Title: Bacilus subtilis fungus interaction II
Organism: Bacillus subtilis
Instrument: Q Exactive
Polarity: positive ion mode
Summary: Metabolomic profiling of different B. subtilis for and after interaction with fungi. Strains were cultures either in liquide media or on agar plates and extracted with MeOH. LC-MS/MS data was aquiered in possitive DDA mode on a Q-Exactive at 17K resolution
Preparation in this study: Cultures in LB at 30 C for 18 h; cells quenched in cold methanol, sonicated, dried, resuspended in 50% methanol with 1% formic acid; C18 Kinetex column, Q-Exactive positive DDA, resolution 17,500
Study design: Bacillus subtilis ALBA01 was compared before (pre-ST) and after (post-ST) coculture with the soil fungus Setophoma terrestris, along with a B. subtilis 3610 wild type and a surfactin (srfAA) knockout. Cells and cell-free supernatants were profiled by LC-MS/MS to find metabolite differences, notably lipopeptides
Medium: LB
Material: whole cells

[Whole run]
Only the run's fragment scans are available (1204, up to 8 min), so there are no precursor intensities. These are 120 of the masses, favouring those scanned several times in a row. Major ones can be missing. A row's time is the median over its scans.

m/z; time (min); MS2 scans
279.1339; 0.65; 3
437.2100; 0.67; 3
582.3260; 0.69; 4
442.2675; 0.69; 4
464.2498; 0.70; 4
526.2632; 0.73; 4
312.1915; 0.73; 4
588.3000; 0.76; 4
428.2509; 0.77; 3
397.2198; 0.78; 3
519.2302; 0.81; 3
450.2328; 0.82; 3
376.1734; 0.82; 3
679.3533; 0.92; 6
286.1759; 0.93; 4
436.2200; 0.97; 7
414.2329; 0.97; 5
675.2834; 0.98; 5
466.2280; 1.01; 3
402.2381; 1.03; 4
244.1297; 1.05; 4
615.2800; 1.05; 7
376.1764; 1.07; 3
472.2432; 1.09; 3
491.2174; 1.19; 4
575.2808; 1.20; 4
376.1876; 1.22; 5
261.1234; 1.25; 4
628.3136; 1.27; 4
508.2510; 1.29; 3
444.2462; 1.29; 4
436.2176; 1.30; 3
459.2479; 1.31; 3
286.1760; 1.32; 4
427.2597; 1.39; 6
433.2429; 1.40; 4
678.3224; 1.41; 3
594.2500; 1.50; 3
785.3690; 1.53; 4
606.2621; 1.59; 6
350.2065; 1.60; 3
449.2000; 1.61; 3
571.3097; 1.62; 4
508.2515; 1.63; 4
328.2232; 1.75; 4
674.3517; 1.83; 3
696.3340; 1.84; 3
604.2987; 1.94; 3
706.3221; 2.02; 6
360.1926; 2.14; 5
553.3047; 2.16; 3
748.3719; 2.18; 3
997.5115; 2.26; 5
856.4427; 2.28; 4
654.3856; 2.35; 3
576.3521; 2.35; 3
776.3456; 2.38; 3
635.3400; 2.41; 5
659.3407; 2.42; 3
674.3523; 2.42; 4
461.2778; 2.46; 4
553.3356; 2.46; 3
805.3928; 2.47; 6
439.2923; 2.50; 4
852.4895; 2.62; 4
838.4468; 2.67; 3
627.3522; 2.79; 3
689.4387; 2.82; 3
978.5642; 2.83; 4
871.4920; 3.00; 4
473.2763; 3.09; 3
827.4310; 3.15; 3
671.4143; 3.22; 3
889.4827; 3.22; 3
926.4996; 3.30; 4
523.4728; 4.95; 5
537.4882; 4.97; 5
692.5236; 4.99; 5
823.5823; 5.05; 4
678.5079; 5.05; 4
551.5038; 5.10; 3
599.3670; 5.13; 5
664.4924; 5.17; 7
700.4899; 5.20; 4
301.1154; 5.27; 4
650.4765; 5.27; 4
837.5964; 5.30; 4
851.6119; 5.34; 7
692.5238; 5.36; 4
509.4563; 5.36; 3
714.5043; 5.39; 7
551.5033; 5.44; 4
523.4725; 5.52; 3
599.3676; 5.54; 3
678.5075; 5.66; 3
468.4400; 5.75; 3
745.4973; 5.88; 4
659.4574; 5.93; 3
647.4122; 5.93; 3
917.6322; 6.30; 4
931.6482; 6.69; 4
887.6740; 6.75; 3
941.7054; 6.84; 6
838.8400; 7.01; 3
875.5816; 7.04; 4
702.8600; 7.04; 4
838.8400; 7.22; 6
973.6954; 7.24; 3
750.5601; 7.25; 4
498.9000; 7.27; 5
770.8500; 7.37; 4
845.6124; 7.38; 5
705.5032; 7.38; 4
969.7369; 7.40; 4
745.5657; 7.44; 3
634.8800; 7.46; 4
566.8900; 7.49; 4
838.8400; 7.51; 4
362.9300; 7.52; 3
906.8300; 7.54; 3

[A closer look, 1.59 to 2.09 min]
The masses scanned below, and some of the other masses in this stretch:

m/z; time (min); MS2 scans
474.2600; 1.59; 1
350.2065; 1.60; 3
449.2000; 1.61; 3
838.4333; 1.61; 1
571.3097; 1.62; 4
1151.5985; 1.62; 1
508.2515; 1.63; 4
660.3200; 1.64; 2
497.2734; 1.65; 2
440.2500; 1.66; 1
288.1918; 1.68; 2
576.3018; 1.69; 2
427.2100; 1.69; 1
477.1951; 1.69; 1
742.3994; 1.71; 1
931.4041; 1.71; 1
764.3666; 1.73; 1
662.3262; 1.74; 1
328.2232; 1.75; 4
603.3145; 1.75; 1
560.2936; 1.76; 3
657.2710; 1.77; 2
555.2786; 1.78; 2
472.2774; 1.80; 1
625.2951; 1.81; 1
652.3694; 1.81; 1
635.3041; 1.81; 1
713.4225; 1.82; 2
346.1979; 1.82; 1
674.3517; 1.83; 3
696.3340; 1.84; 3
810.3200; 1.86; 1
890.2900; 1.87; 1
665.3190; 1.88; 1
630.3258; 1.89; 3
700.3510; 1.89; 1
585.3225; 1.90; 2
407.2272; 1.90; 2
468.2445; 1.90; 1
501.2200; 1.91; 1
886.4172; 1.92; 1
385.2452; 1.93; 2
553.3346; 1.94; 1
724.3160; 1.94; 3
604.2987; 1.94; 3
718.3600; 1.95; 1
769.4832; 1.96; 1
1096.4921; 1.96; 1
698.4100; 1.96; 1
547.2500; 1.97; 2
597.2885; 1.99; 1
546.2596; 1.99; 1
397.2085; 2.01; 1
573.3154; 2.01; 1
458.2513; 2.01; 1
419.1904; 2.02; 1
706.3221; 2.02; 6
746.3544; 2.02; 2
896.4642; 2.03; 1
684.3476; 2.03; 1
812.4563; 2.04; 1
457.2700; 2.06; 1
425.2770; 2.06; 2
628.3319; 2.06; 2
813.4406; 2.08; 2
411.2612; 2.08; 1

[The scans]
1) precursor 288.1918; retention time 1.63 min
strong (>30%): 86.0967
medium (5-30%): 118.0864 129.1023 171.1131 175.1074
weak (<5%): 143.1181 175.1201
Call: Assigned ions: 175.1074 C7H15N2O3+, 171.1131 C8H15N2O2+, 129.1023 C6H13N2O+, 86.0967 C5H12N+. [M+H]+ of C13H25N3O4; a weak lead is Ile-Gly-Val, CCC(C)C(N)C(=O)NCC(=O)NC(C(=O)O)C(C)C or something close to it. Confidence 0.57.

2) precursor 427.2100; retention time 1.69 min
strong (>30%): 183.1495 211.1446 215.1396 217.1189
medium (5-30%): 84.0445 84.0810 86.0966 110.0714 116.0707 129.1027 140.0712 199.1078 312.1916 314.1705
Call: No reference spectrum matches. Formula: undetermined. Fragments with one fitting formula: 129.1027 C6H13N2O+, 116.0707 C5H10NO2+, 110.0714 C5H8N3+, 86.0966 C5H12N+, 84.0810 C5H10N+.

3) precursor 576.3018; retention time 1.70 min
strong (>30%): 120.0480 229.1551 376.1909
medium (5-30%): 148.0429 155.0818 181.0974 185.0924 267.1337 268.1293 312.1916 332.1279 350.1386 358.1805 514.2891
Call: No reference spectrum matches. Formula: undetermined. Fragments with one fitting formula: 155.0818 C7H11N2O2+.

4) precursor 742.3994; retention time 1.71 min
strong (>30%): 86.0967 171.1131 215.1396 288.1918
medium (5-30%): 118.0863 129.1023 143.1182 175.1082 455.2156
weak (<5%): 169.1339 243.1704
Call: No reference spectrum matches. Formula: undetermined. Fragments with one fitting formula: 171.1131 C8H15N2O2+, 143.1182 C7H15N2O+, 129.1023 C6H13N2O+, 118.0863 C5H12NO2+, 86.0967 C5H12N+. Possible markers: 86.0967 (leucine or isoleucine immonium).

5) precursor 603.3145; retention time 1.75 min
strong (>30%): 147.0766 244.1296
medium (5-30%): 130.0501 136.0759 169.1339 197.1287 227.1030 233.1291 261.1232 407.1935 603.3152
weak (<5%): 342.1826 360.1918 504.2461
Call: Peaks explained: 244.1296 C10H18N3O4+, 197.1287 C10H17N2O2+, 147.0766 C5H11N2O3+, 136.0759 C8H10NO+. [M+H]+ of C29H42N6O8; probably CC(C)C(N)C(=O)N1CCCC1C(=O)NC(Cc1ccc(O)cc1)C(=O)N1CCCC1C(=O)NC(CCC(N)=O)C(=O)O or a near isomer. Confidence 0.78. Class: Polypeptides.

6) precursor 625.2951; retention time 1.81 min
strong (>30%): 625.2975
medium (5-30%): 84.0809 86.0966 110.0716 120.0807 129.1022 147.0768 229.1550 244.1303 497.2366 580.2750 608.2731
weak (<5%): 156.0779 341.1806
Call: Elutes with scan 5, and together they fit one molecule, C29H42N6O8, as [M+H]+ there and [M+Na]+ here. So this ion is probably C29H42N6NaO8+.
Ranked candidates for C29H42N6O8 [M+Na]+:
- CC(C)C(N)C(=O)N1CCCC1C(=O)NC(Cc1ccc(O)cc1)C(=O)N1CCCC1C(=O)NC(CCC(N)=O)C(=O)O 43%
- CC(C)C(NC(=O)C1CCCN1)C(=O)NC(Cc1ccc(O)cc1)C(=O)N1CCCC1C(=O)NC(CCC(N)=O)C(=O)O (in silico) 3%
- other 54%

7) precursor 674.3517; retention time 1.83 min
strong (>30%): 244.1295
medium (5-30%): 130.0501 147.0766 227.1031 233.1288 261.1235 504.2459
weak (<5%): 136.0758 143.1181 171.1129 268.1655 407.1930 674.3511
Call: Likely formula C30H49N7O9 ([M+Na]+, ion C30H49N7NaO9+). This ion alone may not settle the call. Confidence 0.84.

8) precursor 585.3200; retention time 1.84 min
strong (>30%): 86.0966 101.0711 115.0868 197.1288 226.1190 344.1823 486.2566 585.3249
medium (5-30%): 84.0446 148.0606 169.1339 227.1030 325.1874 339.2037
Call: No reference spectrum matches. Formula: undetermined. Fragments with one fitting formula: 169.1339 C9H17N2O+, 148.0606 C5H10NO4+, 115.0868 C5H11N2O+, 101.0711 C4H9N2O+, 86.0966 C5H12N+. Possible markers: 86.0966 (leucine or isoleucine immonium).

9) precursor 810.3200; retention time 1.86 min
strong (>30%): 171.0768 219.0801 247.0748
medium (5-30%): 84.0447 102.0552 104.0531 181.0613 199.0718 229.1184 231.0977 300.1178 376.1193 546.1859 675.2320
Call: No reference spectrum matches. Formula: undetermined. Fragments with one fitting formula: 171.0768 C7H11N2O3+, 102.0552 C4H8NO2+, 84.0447 C4H6NO+. Possible markers: 84.0447 (glutamate or glutamine fragment).

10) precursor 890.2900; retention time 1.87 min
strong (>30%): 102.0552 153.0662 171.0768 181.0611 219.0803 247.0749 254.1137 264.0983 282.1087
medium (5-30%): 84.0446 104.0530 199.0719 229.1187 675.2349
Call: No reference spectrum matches. Formula: undetermined. Fragments with one fitting formula: 171.0768 C7H11N2O3+, 153.0662 C7H9N2O2+, 102.0552 C4H8NO2+, 84.0446 C4H6NO+. Possible markers: 84.0446 (glutamate or glutamine fragment).

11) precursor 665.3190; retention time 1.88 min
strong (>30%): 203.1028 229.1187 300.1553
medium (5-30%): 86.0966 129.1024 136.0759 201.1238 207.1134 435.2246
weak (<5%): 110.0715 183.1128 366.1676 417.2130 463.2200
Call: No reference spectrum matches. Formula candidates: C35H45N4O9+, score 0.11. Fragments with one fitting formula: 136.0759 C8H10NO+, 129.1024 C6H13N2O+, 86.0966 C5H12N+. Possible markers: 136.0759 (tyrosine immonium), 86.0966 (leucine or isoleucine immonium).

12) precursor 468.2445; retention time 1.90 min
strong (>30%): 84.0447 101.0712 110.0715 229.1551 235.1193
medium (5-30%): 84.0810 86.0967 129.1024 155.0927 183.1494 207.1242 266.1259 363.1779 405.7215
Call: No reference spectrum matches. Formula: undetermined. Fragments with one fitting formula: 155.0927 C6H11N4O+, 110.0715 C5H8N3+, 101.0712 C4H9N2O+, 86.0967 C5H12N+, 84.0447 C4H6NO+. Possible markers: 110.0715 (histidine immonium), 86.0967 (leucine or isoleucine immonium), 84.0447 (glutamate or glutamine fragment).

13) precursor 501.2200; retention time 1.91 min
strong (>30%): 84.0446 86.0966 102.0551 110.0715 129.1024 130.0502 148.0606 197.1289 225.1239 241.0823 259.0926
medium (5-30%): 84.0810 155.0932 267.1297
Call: Likely formula C21H32N4O10 ([M+H]+, ion C21H33N4O10+). Confidence 0.84.
Ranked candidates for C21H32N4O10 [M+H]+:
- CC(C)CC(NC(=O)C1CCC(=O)N1)C(=O)NC(CCC(=O)O)C(=O)NC(CCC(=O)O)C(=O)O (in silico) 13%
- CCC(C)C(NC(=O)C1CCC(=O)N1)C(=O)NC(CCC(=O)O)C(=O)NC(CCC(=O)O)C(=O)O (in silico) 5%
- other 82%

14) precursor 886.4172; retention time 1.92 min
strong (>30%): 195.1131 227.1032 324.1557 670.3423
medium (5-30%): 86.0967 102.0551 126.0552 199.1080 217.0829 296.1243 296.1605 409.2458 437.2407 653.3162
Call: Best ion formula, uncertain: C37H60N9O16+. This ion alone may not settle the call. Confidence 0.66.

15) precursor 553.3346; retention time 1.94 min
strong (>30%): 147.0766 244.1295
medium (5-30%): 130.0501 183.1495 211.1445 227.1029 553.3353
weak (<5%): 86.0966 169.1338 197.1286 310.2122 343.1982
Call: Fragments: 244.1295 C10H18N3O4+, 211.1445 C11H19N2O2+, 147.0766 C5H11N2O3+. [M+H]+ of C26H44N6O7; a weak lead is CC(C)CC(N)C(=O)N1CCCC1C(=O)NC(C(=O)N1CCCC1C(=O)NC(CCC(N)=O)C(=O)O)C(C)C or something close to it. Confidence 0.54.

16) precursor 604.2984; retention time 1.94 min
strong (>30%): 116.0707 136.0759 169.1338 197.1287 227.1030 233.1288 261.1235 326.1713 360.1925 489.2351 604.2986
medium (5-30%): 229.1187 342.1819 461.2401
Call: [M+H]+ of C29H41N5O9; probably beta-casochemotide-1, CC(C)C(NC(=O)C1CCCN1C(=O)C(N)Cc1ccc(O)cc1)C(=O)NC(CCC(=O)O)C(=O)N1CCCC1C(=O)O or a near isomer. Confidence 0.79.

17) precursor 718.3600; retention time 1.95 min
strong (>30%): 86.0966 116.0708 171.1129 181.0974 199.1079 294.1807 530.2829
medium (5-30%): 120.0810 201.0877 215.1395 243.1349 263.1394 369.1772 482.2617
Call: Likely formula C30H51N7O13 ([M+H]+, ion C30H52N7O13+). Confidence 0.80.

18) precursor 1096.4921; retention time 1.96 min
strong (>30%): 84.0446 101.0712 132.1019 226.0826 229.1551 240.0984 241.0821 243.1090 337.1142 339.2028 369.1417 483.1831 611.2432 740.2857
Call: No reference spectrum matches. Formula: undetermined. Fragments with one fitting formula: 132.1019 C6H14NO2+, 101.0712 C4H9N2O+, 84.0446 C4H6NO+. Possible markers: 84.0446 (glutamate or glutamine fragment).

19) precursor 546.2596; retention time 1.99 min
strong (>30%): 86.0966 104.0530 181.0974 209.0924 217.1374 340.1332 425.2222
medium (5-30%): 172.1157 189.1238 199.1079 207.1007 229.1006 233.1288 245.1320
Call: Assigned product ions: 340.1332 C15H22N3O4S+, 217.1374 C10H21N2OS+, 209.0924 C10H13N2O3+, 181.0974 C9H13N2O2+, 104.0530 C4H10NS+, 86.0966 C5H12N+. Likely formula C23H39N5O8S ([M+H]+, ion C23H40N5O8S+). Confidence 0.99.
Ranked candidates for C23H39N5O8S [M+H]+:
- CSCCC(NC(=O)C1CCCN1C(=O)C(N)CCC(=O)O)C(=O)NC(CC(C)C)C(=O)NCC(=O)O (in silico) 12%
- CCC(C)C(NC(=O)C(CCSC)NC(=O)C1CCCN1C(=O)C(N)CCC(=O)O)C(=O)NCC(=O)O (in silico) 4%
- other 84%

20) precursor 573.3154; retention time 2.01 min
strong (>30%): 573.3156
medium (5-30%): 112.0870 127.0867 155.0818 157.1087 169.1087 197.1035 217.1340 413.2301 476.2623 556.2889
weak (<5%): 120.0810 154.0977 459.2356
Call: [M+H]+ of C27H40N8O6; a weak lead is NC(N)=NCCCC(N)C(=O)NCC(=O)N1CCCC1C(=O)NC(Cc1ccccc1)C(=O)N1CCCC1C(=O)O or something close to it. Confidence 0.52.
Ranked candidates for C27H40N8O6 [M+H]+:
- NC(N)=NCCCC(N)C(=O)NCC(=O)N1CCCC1C(=O)NC(Cc1ccccc1)C(=O)N1CCCC1C(=O)O 14%
- other 86%

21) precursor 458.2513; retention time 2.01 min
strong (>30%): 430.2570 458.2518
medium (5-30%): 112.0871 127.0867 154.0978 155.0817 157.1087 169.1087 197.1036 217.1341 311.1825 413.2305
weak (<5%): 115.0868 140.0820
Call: Likely formula C22H31N7O4 ([M+H]+, ion C22H32N7O4+). Confidence 0.79.

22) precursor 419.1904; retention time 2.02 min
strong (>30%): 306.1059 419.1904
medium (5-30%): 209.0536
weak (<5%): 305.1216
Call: Ion formula C18H28N4NaO6+; adduct and structure open. Possibly formed in the source. Confidence 0.98.

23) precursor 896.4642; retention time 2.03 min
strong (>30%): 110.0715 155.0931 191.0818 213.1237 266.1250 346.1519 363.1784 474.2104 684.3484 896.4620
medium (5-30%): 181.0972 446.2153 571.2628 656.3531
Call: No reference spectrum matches. Formula: undetermined. Fragments with one fitting formula: 155.0931 C6H11N4O+, 110.0715 C5H8N3+. Possible markers: 110.0715 (histidine immonium).

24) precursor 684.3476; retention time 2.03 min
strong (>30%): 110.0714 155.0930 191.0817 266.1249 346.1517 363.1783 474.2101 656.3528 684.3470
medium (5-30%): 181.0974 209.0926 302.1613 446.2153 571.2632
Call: Fragments: 474.2101 C21H28N7O6+, 363.1783 C16H23N6O4+, 110.0714 C5H8N3+. Best ion formula, uncertain: C32H46N9O8+. Confidence 0.64.

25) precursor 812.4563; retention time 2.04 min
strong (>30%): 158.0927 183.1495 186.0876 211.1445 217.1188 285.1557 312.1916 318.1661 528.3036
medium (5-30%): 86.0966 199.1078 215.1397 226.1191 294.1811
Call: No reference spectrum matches. Formula: undetermined. Fragments with one fitting formula: 158.0927 C6H12N3O2+, 86.0966 C5H12N+. Possible markers: 86.0966 (leucine or isoleucine immonium).

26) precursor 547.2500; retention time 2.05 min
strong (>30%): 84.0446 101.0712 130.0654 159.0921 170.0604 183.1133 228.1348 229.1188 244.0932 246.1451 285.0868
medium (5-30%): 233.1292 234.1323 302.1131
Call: Likely formula C25H34N6O8 ([M+H]+, ion C25H35N6O8+). Confidence 0.98. Class: Polypeptides.
Ranked candidates for C25H34N6O8 [M+H]+:
- CC(C)C(NC(=O)C(CCC(N)=O)NC(=O)C(CC(=O)O)NC(=O)C(N)Cc1c[nH]c2ccccc12)C(=O)O (in silico) 22%
- other 78%

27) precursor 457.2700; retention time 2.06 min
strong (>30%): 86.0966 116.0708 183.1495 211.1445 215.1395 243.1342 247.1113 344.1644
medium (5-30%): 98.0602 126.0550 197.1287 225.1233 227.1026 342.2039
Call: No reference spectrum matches. Formula: undetermined. Fragments with one fitting formula: 126.0550 C6H8NO2+, 116.0708 C5H10NO2+, 98.0602 C5H8NO+, 86.0966 C5H12N+. Possible markers: 86.0966 (leucine or isoleucine immonium).

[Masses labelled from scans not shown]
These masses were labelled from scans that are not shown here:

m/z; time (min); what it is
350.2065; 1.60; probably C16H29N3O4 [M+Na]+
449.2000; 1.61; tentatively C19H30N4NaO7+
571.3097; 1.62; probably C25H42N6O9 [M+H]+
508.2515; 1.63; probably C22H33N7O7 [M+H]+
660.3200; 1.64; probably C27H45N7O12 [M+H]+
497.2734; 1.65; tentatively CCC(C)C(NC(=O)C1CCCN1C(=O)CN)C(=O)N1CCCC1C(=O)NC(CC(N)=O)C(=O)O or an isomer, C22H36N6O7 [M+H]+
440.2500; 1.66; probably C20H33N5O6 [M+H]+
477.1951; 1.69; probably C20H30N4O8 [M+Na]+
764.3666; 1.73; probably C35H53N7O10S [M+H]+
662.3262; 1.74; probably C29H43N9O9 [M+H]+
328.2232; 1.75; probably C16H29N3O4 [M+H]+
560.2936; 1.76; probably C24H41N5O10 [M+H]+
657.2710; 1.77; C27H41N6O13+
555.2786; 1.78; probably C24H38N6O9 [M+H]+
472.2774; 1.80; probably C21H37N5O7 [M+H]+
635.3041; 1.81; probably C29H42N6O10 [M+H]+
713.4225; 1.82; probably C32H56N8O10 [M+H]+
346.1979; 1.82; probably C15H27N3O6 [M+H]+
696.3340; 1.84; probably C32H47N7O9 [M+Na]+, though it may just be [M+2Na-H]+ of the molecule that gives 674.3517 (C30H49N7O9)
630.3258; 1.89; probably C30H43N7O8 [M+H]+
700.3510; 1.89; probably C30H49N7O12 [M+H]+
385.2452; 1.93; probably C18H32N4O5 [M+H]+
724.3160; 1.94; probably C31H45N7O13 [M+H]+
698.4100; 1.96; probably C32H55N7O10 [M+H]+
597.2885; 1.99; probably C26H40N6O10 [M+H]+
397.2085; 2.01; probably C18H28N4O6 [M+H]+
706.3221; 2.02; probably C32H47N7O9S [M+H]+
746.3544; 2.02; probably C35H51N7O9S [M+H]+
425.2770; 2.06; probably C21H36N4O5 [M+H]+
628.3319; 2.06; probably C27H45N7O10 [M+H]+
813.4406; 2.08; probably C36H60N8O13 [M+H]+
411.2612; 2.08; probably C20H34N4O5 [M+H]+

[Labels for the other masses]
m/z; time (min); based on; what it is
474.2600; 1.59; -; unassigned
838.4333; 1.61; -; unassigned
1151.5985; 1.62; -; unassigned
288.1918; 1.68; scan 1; tentatively Ile-Gly-Val or an isomer, C13H25N3O4 [M+H]+
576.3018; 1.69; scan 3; unassigned
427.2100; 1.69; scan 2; unassigned
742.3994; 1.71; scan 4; unassigned
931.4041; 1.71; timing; probably [2M+Na]+ of the molecule that gives 477.1951 (C20H30N4O8)
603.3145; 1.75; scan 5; likely CC(C)C(N)C(=O)N1CCCC1C(=O)NC(Cc1ccc(O)cc1)C(=O)N1CCCC1C(=O)NC(CCC(N)=O)C(=O)O or an isomer, C29H42N6O8 [M+H]+
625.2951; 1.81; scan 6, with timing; probably [M+Na]+ of the molecule that gives 603.3145 (C29H42N6O8)
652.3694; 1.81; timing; probably [M+H]+ of the molecule that gives 674.3517 (C30H49N7O9)
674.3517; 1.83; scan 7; probably C30H49N7O9 [M+Na]+
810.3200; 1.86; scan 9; unassigned
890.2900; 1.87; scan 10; unassigned
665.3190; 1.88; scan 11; unassigned
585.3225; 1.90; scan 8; unassigned
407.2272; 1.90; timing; probably [M+Na]+ of the molecule that gives 385.2452 (C18H32N4O5)
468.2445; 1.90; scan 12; unassigned
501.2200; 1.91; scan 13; probably C21H32N4O10 [M+H]+
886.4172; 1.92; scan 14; tentatively C37H60N9O16+
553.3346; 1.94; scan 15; tentatively CC(C)CC(N)C(=O)N1CCCC1C(=O)NC(C(=O)N1CCCC1C(=O)NC(CCC(N)=O)C(=O)O)C(C)C or an isomer, C26H44N6O7 [M+H]+
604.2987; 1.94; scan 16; likely beta-casochemotide-1 or an isomer, C29H41N5O9 [M+H]+
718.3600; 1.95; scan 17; probably C30H51N7O13 [M+H]+
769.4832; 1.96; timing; probably [2M+H]+ of the molecule that gives 385.2452 (C18H32N4O5)
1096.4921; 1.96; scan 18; unassigned
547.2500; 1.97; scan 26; probably C25H34N6O8 [M+H]+
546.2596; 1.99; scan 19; probably C23H39N5O8S [M+H]+
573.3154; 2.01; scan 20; tentatively NC(N)=NCCCC(N)C(=O)NCC(=O)N1CCCC1C(=O)NC(Cc1ccccc1)C(=O)N1CCCC1C(=O)O or an isomer, C27H40N8O6 [M+H]+
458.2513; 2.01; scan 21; probably C22H31N7O4 [M+H]+
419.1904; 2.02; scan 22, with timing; probably [M+Na]+ of the molecule that gives 397.2085 (C18H28N4O6)
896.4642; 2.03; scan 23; unassigned
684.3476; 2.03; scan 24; tentatively C32H46N9O8+
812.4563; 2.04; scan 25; unassigned
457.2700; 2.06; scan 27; unassigned

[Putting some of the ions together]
- At 1.69 min, 2 masses probably come from one molecule, C20H30N4O8: 477.1951 [M+Na]+ and 931.4041 [2M+Na]+.
- At 1.75 min, 2 masses probably come from one molecule, likely CC(C)C(N)C(=O)N1CCCC1C(=O)NC(Cc1ccc(O)cc1)C(=O)N1CCCC1C(=O)NC(CCC(N)=O)C(=O)O or an isomer (C29H42N6O8): 603.3145 [M+H]+ and 625.2951 [M+Na]+.
- At 1.83 min, 2 masses probably come from one molecule, C30H49N7O9: 674.3517 [M+Na]+ and 652.3694 [M+H]+.
- At 1.93 min, 3 masses probably come from one molecule, C18H32N4O5: 385.2452 [M+H]+, 407.2272 [M+Na]+ and 769.4832 [2M+H]+.
- At 2.01 min, 2 masses probably come from one molecule, C18H28N4O6: 397.2085 [M+H]+ and 419.1904 [M+Na]+.